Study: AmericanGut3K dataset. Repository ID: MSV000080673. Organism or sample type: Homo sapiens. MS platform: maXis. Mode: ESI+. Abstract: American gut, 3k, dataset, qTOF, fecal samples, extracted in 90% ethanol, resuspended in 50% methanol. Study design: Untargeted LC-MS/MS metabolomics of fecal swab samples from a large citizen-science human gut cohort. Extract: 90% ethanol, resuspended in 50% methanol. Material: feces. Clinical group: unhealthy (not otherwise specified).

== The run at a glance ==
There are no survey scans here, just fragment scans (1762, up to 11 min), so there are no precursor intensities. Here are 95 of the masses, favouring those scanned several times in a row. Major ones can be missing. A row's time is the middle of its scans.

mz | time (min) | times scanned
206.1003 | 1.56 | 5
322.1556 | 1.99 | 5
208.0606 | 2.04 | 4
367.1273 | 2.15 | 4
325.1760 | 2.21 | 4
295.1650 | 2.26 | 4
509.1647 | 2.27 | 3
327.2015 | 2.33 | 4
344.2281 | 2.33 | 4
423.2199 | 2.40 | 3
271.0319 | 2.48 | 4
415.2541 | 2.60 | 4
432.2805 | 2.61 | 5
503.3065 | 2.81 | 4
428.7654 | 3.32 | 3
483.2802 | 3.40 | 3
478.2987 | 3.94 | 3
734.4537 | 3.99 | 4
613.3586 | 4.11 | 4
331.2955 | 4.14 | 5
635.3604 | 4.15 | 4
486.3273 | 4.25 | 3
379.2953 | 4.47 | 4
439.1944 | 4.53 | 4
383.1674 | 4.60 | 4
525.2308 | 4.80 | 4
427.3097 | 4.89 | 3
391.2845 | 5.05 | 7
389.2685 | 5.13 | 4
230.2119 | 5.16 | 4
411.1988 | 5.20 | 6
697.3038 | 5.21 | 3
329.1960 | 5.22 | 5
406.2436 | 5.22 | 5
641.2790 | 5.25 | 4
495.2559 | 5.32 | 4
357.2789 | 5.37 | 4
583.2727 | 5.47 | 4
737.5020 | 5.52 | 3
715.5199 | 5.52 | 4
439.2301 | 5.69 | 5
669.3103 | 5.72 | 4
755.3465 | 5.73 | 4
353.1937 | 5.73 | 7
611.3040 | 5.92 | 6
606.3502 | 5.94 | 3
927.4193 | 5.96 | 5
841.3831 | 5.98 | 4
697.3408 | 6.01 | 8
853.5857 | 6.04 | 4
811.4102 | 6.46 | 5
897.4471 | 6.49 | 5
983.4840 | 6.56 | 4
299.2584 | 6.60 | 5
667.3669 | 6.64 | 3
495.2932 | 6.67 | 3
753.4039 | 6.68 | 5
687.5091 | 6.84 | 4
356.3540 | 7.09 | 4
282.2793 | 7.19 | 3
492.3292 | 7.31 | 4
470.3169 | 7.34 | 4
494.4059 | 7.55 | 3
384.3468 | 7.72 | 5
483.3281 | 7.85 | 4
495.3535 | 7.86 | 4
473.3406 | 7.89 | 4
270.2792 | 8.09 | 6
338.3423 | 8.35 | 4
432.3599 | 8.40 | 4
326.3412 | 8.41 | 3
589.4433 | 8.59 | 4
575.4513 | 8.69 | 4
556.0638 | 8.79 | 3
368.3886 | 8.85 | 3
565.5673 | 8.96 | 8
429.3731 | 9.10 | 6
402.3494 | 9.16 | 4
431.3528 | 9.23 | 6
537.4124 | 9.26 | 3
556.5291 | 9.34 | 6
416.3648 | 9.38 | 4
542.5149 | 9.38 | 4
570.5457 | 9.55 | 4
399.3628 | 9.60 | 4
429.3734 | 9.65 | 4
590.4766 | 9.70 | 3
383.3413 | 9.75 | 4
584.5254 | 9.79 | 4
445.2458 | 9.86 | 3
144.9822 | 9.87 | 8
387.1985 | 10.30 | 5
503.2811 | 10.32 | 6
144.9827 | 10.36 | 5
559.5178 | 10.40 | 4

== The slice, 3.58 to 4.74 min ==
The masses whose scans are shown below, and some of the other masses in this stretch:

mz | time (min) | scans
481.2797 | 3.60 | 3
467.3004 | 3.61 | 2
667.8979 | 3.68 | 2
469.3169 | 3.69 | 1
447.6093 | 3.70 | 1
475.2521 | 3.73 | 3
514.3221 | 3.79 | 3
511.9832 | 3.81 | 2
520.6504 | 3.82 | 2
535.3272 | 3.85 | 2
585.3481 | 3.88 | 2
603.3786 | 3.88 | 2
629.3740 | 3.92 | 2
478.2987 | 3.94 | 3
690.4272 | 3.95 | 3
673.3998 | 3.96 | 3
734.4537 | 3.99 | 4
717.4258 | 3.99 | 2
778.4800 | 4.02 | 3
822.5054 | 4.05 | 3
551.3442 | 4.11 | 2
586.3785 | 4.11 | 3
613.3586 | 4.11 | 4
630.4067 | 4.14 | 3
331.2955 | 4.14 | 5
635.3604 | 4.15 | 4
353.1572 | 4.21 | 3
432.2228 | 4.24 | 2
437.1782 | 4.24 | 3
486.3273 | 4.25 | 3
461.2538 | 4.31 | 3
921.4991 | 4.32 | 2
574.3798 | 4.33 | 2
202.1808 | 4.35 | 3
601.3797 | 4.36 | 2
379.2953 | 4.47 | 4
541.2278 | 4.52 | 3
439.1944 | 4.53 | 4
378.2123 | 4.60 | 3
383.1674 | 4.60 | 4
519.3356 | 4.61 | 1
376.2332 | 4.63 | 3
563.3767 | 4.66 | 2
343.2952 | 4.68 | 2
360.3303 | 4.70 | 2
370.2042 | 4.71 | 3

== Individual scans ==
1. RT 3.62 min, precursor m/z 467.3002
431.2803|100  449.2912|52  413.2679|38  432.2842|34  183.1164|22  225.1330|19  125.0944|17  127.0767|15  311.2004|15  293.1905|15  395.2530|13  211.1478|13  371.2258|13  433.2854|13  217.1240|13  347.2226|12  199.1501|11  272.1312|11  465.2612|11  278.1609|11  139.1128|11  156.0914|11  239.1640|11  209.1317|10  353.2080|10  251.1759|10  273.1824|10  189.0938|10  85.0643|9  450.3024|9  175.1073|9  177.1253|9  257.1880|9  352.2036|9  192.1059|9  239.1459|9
Ion formula C26H43O7+; adduct and structure open. Estimated probability 0.95.
Peak formulas, by exact mass: 85.0643 C5H9O+ | 183.1164 C14H15+ | 209.1317 C16H17+ | 211.1478 C16H19+ | 225.1330 C9H21O6+ | 239.1640 C14H23O3+ | 257.1880 C18H25O+ | 347.2226 C21H31O4+ | 413.2679 C26H37O4+ (loss of 3 H2O) | 431.2803 C26H39O5+ (loss of 2 H2O) | 449.2912 C26H41O6+ (loss of H2O)

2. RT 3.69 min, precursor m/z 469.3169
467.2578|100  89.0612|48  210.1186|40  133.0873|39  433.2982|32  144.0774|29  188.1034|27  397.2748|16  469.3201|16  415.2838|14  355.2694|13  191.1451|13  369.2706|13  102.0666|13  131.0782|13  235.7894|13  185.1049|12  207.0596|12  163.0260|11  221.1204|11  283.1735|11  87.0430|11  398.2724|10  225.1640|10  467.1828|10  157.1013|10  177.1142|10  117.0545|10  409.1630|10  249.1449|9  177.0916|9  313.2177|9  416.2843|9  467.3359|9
Precursor loses 3 H2O to 415.2838. Fragments with one fitting formula: 157.1013 C12H13+, 117.0545 C5H9O3+, 87.0430 C4H7O2+. Formula: undetermined. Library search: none.

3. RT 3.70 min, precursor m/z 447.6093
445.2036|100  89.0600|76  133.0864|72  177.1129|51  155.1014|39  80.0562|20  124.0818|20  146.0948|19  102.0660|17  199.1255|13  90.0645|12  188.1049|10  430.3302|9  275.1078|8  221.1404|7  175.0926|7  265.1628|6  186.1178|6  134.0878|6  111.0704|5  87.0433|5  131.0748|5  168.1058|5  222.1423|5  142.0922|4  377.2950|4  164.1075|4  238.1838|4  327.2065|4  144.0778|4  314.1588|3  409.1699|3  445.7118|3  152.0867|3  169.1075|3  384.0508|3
Fragments with one fitting formula: 89.0600 C4H9O2+. Often a marker: 89.0600 (polyethylene glycol unit); isomers are possible. Formula: undetermined. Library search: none.

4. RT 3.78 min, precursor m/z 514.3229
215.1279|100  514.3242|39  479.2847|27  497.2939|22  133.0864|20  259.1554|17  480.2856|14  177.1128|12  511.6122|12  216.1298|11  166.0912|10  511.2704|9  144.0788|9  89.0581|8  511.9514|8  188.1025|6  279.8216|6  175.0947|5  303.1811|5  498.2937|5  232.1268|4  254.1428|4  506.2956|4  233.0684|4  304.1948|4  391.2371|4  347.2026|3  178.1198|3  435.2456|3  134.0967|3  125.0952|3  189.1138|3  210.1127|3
C23H48NO11+; most likely C23H44O11 as [M+NH4]+. No structure assigned. Estimated probability 0.93.
Peak formulas, by exact mass: 177.1128 C8H17O4+ | 215.1279 C11H19O4+ | 259.1554 C16H21NO2+• | 479.2847 C23H43O10+ (loss of H2O + NH3) | 497.2939 C23H45O11+ (loss of NH3) | 514.3242 C23H48NO11+ (precursor)
Structure candidates for C23H44O11 [M+NH4]+, most likely first: O=C(O)CCCCCCCC(=O)OCCOCCOCCOCCOCCOCCOCCO (in silico), p=0.20 | something else, p=0.80

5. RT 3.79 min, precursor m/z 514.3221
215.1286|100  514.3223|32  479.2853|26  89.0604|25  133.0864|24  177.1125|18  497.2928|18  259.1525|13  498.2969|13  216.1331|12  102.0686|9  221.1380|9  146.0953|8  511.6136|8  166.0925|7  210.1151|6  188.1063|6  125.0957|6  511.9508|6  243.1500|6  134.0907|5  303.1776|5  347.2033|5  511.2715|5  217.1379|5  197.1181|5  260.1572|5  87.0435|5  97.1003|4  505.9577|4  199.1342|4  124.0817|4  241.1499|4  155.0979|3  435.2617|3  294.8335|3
C23H48NO11+; most likely C23H44O11 as [M+NH4]+. No structure assigned. Estimated probability 0.92.
Peak formulas, by exact mass: 87.0435 C4H7O2+ | 89.0604 C4H9O2+ | 97.1003 C7H13+ | 125.0957 C8H13O+ | 177.1125 C8H17O4+ | 188.1063 C12H14NO+ | 197.1181 C11H17O3+ | 215.1286 C11H19O4+ | 221.1380 C10H21O5+ | 259.1525 C13H23O5+ | 479.2853 C23H43O10+ (loss of H2O + NH3) | 497.2928 C23H45O11+ (loss of NH3) | 514.3223 C23H48NO11+ (precursor)
Structure candidates for C23H44O11 [M+NH4]+, most likely first: O=C(O)CCCCCCCC(=O)OCCOCCOCCOCCOCCOCCOCCO (in silico), p=0.20 | something else, p=0.80

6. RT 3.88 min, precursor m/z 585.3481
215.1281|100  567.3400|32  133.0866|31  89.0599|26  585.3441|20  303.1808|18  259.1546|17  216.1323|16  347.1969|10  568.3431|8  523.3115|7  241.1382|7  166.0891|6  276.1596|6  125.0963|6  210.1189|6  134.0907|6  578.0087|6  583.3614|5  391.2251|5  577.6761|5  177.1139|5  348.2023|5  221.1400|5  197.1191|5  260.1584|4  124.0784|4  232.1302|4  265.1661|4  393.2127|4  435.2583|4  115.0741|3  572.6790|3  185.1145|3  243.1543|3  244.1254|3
C27H53O13+; most likely C27H52O13 as [M+H]+. No structure assigned. Estimated probability 0.91.
Peak formulas, by exact mass: 89.0599 C4H9O2+ | 125.0963 C8H13O+ | 215.1281 C11H19O4+ | 259.1546 C13H23O5+ | 303.1808 C15H27O6+ | 523.3115 C25H47O11+ (loss of C2H6O2) | 567.3400 C27H51O12+ (loss of H2O) | 585.3441 C27H53O13+ (precursor)
Structure candidates for C27H52O13 [M+H]+, most likely first: O=C(O)CCCCCCCC(=O)OCCOCCOCCOCCOCCOCCOCCOCCOCCO (in silico), p=0.17 | O=C(CCCCCCCC(=O)OCCOCCOCCOCCOCCO)OCCOCCOCCOCCO (in silico), p=0.04 | something else, p=0.79

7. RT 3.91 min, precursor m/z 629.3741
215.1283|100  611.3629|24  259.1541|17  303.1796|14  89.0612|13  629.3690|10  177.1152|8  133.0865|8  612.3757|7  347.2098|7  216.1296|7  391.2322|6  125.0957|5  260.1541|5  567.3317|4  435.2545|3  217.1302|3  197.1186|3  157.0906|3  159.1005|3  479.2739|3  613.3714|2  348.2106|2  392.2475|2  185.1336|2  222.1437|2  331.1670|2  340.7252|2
C29H57O14+; most likely C29H56O14 as [M+H]+. No structure assigned. Estimated probability 0.96.
Peak formulas, by exact mass: 125.0957 C8H13O+ | 215.1283 C11H19O4+ | 259.1541 C13H23O5+ | 303.1796 C15H27O6+ | 391.2322 C19H35O8+ | 611.3629 C29H55O13+ (loss of H2O) | 629.3690 C29H57O14+ (precursor)
Structure candidates for C29H56O14 [M+H]+, most likely first: O=C(O)CCCCCCCC(=O)OCCOCCOCCOCCOCCOCCOCCOCCOCCOCCO (in silico), p=0.20 | something else, p=0.80

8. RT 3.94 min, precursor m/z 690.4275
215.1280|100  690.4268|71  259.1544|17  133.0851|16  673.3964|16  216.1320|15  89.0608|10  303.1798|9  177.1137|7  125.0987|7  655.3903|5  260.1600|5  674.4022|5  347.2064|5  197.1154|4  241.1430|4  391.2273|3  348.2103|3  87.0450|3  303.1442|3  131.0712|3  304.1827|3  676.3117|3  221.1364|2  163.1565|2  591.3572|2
C31H64NO15+; most likely C31H60O15 as [M+NH4]+. No structure assigned. Estimated probability 0.93.
Peak formulas, by exact mass: 215.1280 C11H19O4+ | 259.1544 C13H23O5+ | 303.1798 C15H27O6+ | 347.2064 C17H31O7+ | 655.3903 C31H59O14+ (loss of H2O + NH3) | 673.3964 C31H61O15+ (loss of NH3) | 690.4268 C31H64NO15+ (precursor)
Structure candidates for C31H60O15 [M+NH4]+, most likely first: O=C(O)CCCCCCCC(=O)OCCOCCOCCOCCOCCOCCOCCOCCOCCOCCOCCO (in silico), p=0.19 | something else, p=0.81

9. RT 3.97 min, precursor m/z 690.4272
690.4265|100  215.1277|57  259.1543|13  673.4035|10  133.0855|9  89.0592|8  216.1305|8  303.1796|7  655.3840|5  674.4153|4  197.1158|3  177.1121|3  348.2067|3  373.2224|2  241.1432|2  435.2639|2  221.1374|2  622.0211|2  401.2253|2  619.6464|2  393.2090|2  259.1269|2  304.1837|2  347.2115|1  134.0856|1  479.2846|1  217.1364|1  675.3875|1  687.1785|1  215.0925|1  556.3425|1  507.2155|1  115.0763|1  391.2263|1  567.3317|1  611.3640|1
C31H64NO15+; most likely C31H60O15 as [M+NH4]+. No structure assigned. Estimated probability 0.92.
Peak formulas, by exact mass: 89.0592 C4H9O2+ | 177.1121 C8H17O4+ | 197.1158 C11H17O3+ | 215.1277 C11H19O4+ | 259.1543 C13H23O5+ | 303.1796 C15H27O6+ | 690.4265 C31H64NO15+ (precursor)
Structure candidates for C31H60O15 [M+NH4]+, most likely first: O=C(O)CCCCCCCC(=O)OCCOCCOCCOCCOCCOCCOCCOCCOCCOCCOCCO (in silico), p=0.19 | something else, p=0.81

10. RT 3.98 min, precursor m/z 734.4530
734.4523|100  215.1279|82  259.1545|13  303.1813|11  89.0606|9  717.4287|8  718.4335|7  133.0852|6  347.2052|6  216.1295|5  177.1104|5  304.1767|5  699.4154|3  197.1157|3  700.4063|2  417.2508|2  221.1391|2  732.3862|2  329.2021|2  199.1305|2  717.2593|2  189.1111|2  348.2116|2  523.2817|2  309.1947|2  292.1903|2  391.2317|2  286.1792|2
C33H68NO16+; most likely C33H64O16 as [M+NH4]+. No structure assigned. Estimated probability 0.92.
Peak formulas, by exact mass: 197.1157 C11H17O3+ | 215.1279 C11H19O4+ | 259.1545 C13H23O5+ | 303.1813 C15H27O6+ | 304.1767 C14H26NO6+ | 347.2052 C17H31O7+ | 699.4154 C33H63O15+ (loss of H2O + NH3) | 717.4287 C33H65O16+ (loss of NH3) | 734.4523 C33H68NO16+ (precursor)
Structure candidates for C33H64O16 [M+NH4]+, most likely first: O=C(O)CCCCCCCC(=O)OCCOCCOCCOCCOCCOCCOCCOCCOCCOCCOCCOCCO (in silico), p=0.19 | something else, p=0.81

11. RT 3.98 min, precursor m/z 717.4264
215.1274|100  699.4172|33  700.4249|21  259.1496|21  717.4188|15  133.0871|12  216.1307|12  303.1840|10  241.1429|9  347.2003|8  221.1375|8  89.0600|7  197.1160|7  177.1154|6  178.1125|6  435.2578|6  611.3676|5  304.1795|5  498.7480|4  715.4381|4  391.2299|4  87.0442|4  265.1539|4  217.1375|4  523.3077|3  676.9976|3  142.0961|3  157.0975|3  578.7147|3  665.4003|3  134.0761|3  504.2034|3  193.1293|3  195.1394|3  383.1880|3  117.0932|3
Elutes with scan 10, and the two masses fit one molecule, C33H64O16, as [M+NH4]+ there and [M+H]+ here. The ion is then C33H65O16+.
Peak formulas, by exact mass: 89.0600 C4H9O2+ | 197.1160 C11H17O3+ | 215.1274 C11H19O4+ | 221.1375 C10H21O5+ | 241.1429 C13H21O4+ | 347.2003 C24H27O2+ | 391.2299 C19H35O8+ | 435.2578 C21H39O9+ | 699.4172 C33H63O15+ (loss of H2O) | 717.4188 C33H65O16+ (precursor)
Structure candidates for C33H64O16 [M+H]+, most likely first: O=C(O)CCCCCCCC(=O)OCCOCCOCCOCCOCCOCCOCCOCCOCCOCCOCCOCCO (in silico), p=0.21 | something else, p=0.79

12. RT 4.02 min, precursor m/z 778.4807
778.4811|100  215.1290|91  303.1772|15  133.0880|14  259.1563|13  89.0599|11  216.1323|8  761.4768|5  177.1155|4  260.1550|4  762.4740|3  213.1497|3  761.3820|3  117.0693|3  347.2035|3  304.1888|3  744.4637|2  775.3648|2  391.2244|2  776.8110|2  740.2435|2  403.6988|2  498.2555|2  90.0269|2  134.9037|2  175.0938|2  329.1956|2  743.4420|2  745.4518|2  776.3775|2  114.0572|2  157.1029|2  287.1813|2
Ion formula C35H72NO17+; adduct and structure open. Estimated probability 0.99.
Peak formulas, by exact mass: 89.0599 C4H9O2+ | 215.1290 C14H17NO+• | 259.1563 C16H21NO2+• | 778.4811 C35H72NO17+ (precursor)

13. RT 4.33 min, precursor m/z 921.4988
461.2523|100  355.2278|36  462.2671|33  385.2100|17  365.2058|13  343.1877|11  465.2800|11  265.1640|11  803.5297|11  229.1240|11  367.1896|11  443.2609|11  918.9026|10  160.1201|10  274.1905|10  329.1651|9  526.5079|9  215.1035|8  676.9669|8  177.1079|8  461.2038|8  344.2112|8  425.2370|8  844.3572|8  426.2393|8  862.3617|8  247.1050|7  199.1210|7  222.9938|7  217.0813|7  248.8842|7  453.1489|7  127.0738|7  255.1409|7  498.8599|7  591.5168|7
Best ion formula, uncertain: C52H73O14+. A better scan would help confirm this. Estimated probability 0.76.
Peak formulas, by exact mass: 265.1640 C12H25O6+ | 274.1905 C18H26O2+• | 343.1877 C21H27O4+ | 355.2278 C23H31O3+ | 367.1896 C23H27O4+ | 425.2370 C19H37O10+ | 443.2609 C23H39O8+ | 453.1489 C32H21O3+ | 461.2523 C26H37O7+ | 465.2800 C33H37O2+

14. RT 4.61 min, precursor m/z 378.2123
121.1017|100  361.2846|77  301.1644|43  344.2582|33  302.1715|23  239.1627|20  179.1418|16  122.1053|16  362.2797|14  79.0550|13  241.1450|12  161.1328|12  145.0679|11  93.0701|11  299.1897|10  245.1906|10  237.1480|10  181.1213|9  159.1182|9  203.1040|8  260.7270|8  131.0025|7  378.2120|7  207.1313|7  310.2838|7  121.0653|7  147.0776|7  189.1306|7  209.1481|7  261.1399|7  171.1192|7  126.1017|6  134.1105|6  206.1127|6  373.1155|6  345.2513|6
C17H32NO8+; most likely C17H28O8 as [M+NH4]+. No structure assigned. Estimated probability 0.91. Likely class: Carboxylic acids and derivatives.
Peak formulas, by exact mass: 79.0550 C6H7+ | 93.0701 C7H9+ | 121.0653 C8H9O+ | 121.1017 C9H13+ | 161.1328 C12H17+ | 179.1418 C12H19O+ | 181.1213 C11H17O2+ | 237.1480 C14H21O3+ | 239.1627 C14H23O3+ | 241.1450 C16H19NO+• | 301.1644 C15H25O6+ (loss of C2H7NO2) | 378.2120 C17H32NO8+ (precursor)

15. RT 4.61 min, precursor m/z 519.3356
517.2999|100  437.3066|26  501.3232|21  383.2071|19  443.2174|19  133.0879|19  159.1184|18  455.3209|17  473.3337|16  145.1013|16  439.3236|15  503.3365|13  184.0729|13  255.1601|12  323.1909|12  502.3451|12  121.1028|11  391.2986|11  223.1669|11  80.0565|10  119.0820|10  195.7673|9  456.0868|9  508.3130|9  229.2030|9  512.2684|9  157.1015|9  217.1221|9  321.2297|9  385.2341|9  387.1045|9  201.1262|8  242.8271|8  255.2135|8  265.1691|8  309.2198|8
Precursor loses H2O to 501.3232, CH2O2 + H2O to 455.3209. Fragments with one fitting formula: 157.1015 C12H13+, 145.1013 C11H13+. Formula: undetermined. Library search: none.

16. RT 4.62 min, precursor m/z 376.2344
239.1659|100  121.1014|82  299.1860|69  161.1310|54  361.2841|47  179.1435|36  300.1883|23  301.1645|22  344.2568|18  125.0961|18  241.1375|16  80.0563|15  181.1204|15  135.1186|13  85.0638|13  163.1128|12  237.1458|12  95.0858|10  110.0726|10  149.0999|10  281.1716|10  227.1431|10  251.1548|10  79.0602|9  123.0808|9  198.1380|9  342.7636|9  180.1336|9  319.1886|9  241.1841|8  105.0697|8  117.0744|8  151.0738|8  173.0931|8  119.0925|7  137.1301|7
Ion formula C18H34NO7+; adduct and structure open. Estimated probability 0.99.
Peak formulas, by exact mass: 85.0638 C5H9O+ | 95.0858 C7H11+ | 105.0697 C8H9+ | 121.1014 C9H13+ | 123.0808 C8H11O+ | 125.0961 C8H13O+ | 179.1435 C12H19O+ | 227.1431 C16H19O+ | 239.1659 C17H21N+• | 299.1860 C16H27O5+ (loss of C2H7NO2) | 301.1645 C15H25O6+ (loss of C3H9NO)

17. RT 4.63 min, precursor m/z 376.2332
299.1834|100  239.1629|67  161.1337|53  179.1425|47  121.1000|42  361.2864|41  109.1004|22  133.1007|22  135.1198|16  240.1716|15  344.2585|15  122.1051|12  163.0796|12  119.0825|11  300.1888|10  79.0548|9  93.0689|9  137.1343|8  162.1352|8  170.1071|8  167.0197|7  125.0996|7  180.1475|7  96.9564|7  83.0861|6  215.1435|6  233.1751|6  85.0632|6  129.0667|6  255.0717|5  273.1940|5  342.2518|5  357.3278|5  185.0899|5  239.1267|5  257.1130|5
C18H34NO7+; most likely C18H30O7 as [M+NH4]+. No structure assigned. Estimated probability 0.93.
Peak formulas, by exact mass: 79.0548 C6H7+ | 83.0861 C6H11+ | 93.0689 C7H9+ | 109.1004 C8H13+ | 121.1000 C9H13+ | 179.1425 C12H19O+ | 215.1435 C15H19O+ | 233.1751 C12H25O4+ | 239.1629 C14H23O3+ | 299.1834 C16H27O5+ (loss of C2H7NO2)

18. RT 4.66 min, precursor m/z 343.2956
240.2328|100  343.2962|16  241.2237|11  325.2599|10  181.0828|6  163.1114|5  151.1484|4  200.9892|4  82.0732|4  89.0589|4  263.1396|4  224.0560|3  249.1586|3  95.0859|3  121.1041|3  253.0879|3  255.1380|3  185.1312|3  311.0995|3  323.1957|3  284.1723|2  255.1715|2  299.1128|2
Ion formula C19H39N2O3+; adduct and structure open. Estimated probability 0.95. Likely class: Carboxylic acids and derivatives.
Peak formulas, by exact mass: 151.1484 C11H19+ | 163.1114 C11H15O+ | 240.2328 C15H30NO+ | 343.2962 C19H39N2O3+ (precursor)

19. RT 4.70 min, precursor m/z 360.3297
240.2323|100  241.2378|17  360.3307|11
Tentatively CCCCCCCCCCCC(=O)NCCC[N+](C)(C)CC(O)CO or a related isomer (C20H43N2O3, [M]+). What was isolated is the M+1 isotope of that ion. Estimated probability 0.69.

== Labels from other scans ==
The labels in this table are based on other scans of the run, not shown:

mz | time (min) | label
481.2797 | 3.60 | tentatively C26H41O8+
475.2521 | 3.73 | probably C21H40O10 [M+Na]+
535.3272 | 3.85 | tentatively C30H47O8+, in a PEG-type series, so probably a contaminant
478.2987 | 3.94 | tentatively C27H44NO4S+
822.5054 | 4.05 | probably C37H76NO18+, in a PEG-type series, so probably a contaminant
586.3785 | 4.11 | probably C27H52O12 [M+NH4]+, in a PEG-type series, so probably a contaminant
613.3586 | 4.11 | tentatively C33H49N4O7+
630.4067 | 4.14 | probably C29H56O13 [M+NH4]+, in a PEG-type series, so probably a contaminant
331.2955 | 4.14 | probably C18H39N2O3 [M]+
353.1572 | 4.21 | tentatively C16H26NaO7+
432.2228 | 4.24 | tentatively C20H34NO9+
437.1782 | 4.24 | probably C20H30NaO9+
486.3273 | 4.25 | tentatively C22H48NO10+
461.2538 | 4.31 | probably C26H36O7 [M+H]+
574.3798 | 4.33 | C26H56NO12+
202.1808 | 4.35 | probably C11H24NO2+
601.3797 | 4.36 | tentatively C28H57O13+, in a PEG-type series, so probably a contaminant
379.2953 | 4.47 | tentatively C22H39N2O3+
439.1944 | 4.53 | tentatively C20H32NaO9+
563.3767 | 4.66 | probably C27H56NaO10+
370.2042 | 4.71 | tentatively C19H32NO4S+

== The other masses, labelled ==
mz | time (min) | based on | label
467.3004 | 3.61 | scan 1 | C26H43O7+
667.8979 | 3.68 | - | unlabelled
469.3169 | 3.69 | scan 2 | unlabelled
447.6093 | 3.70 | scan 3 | unlabelled
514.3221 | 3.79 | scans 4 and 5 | probably C23H44O11 [M+NH4]+
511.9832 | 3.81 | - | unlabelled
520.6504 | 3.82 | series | likely a PEG-type polymer or detergent, one of a series with steps of C2H4O
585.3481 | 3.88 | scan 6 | probably C27H52O13 [M+H]+, in a PEG-type series, so probably a contaminant
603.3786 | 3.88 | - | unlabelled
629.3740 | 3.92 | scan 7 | probably C29H56O14 [M+H]+, in a PEG-type series, so probably a contaminant
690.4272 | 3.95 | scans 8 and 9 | probably C31H60O15 [M+NH4]+, in a PEG-type series, so probably a contaminant
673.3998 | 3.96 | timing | probably [M+H]+ of the molecule that gives 690.4272 (C31H60O15), in a PEG-type series, so probably a contaminant
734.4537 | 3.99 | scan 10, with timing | probably [M+NH4]+ of the molecule that gives 717.4258 (C33H64O16), in a PEG-type series, so probably a contaminant
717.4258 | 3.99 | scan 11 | probably C33H64O16 [M+H]+, in a PEG-type series, so probably a contaminant
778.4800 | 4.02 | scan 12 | C35H72NO17+, in a PEG-type series, so probably a contaminant
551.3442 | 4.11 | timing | probably [M+H-H2O]+ of the molecule that gives 586.3785 (C27H52O12), in a PEG-type series, so probably a contaminant
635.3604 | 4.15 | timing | probably [M+Na]+ of the molecule that gives 630.4067 (C29H56O13), in a PEG-type series, so probably a contaminant
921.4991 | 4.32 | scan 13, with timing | probably [2M+H]+ of the molecule that gives 461.2538 (C26H36O7)
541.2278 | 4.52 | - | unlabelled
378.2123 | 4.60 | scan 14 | probably C17H28O8 [M+NH4]+
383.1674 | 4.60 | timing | probably [M+Na]+ of the molecule that gives 378.2123 (C17H28O8)
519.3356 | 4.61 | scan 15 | unlabelled
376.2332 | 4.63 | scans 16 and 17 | probably C18H30O7 [M+NH4]+
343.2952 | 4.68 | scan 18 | C19H39N2O3+
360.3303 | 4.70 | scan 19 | perhaps an isotope peak of C20H43N2O3+

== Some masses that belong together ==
- At 3.95 min, 2 masses probably come from one molecule, C31H60O15, in a PEG-type series, so probably a contaminant: 690.4272 [M+NH4]+ and 673.3998 [M+H]+.
- At 3.99 min, 2 masses probably come from one molecule, C33H64O16, in a PEG-type series, so probably a contaminant: 717.4258 [M+H]+ and 734.4537 [M+NH4]+.
- At 4.11 min, 2 masses probably come from one molecule, C27H52O12, in a PEG-type series, so probably a contaminant: 586.3785 [M+NH4]+ and 551.3442 [M+H-H2O]+.
- At 4.14 min, 2 masses probably come from one molecule, C29H56O13, in a PEG-type series, so probably a contaminant: 630.4067 [M+NH4]+ and 635.3604 [M+Na]+.
- At 4.31 min, 2 masses probably come from one molecule, C26H36O7: 461.2538 [M+H]+ and 921.4991 [2M+H]+.
- At 4.60 min, 2 masses probably come from one molecule, C17H28O8: 378.2123 [M+NH4]+ and 383.1674 [M+Na]+.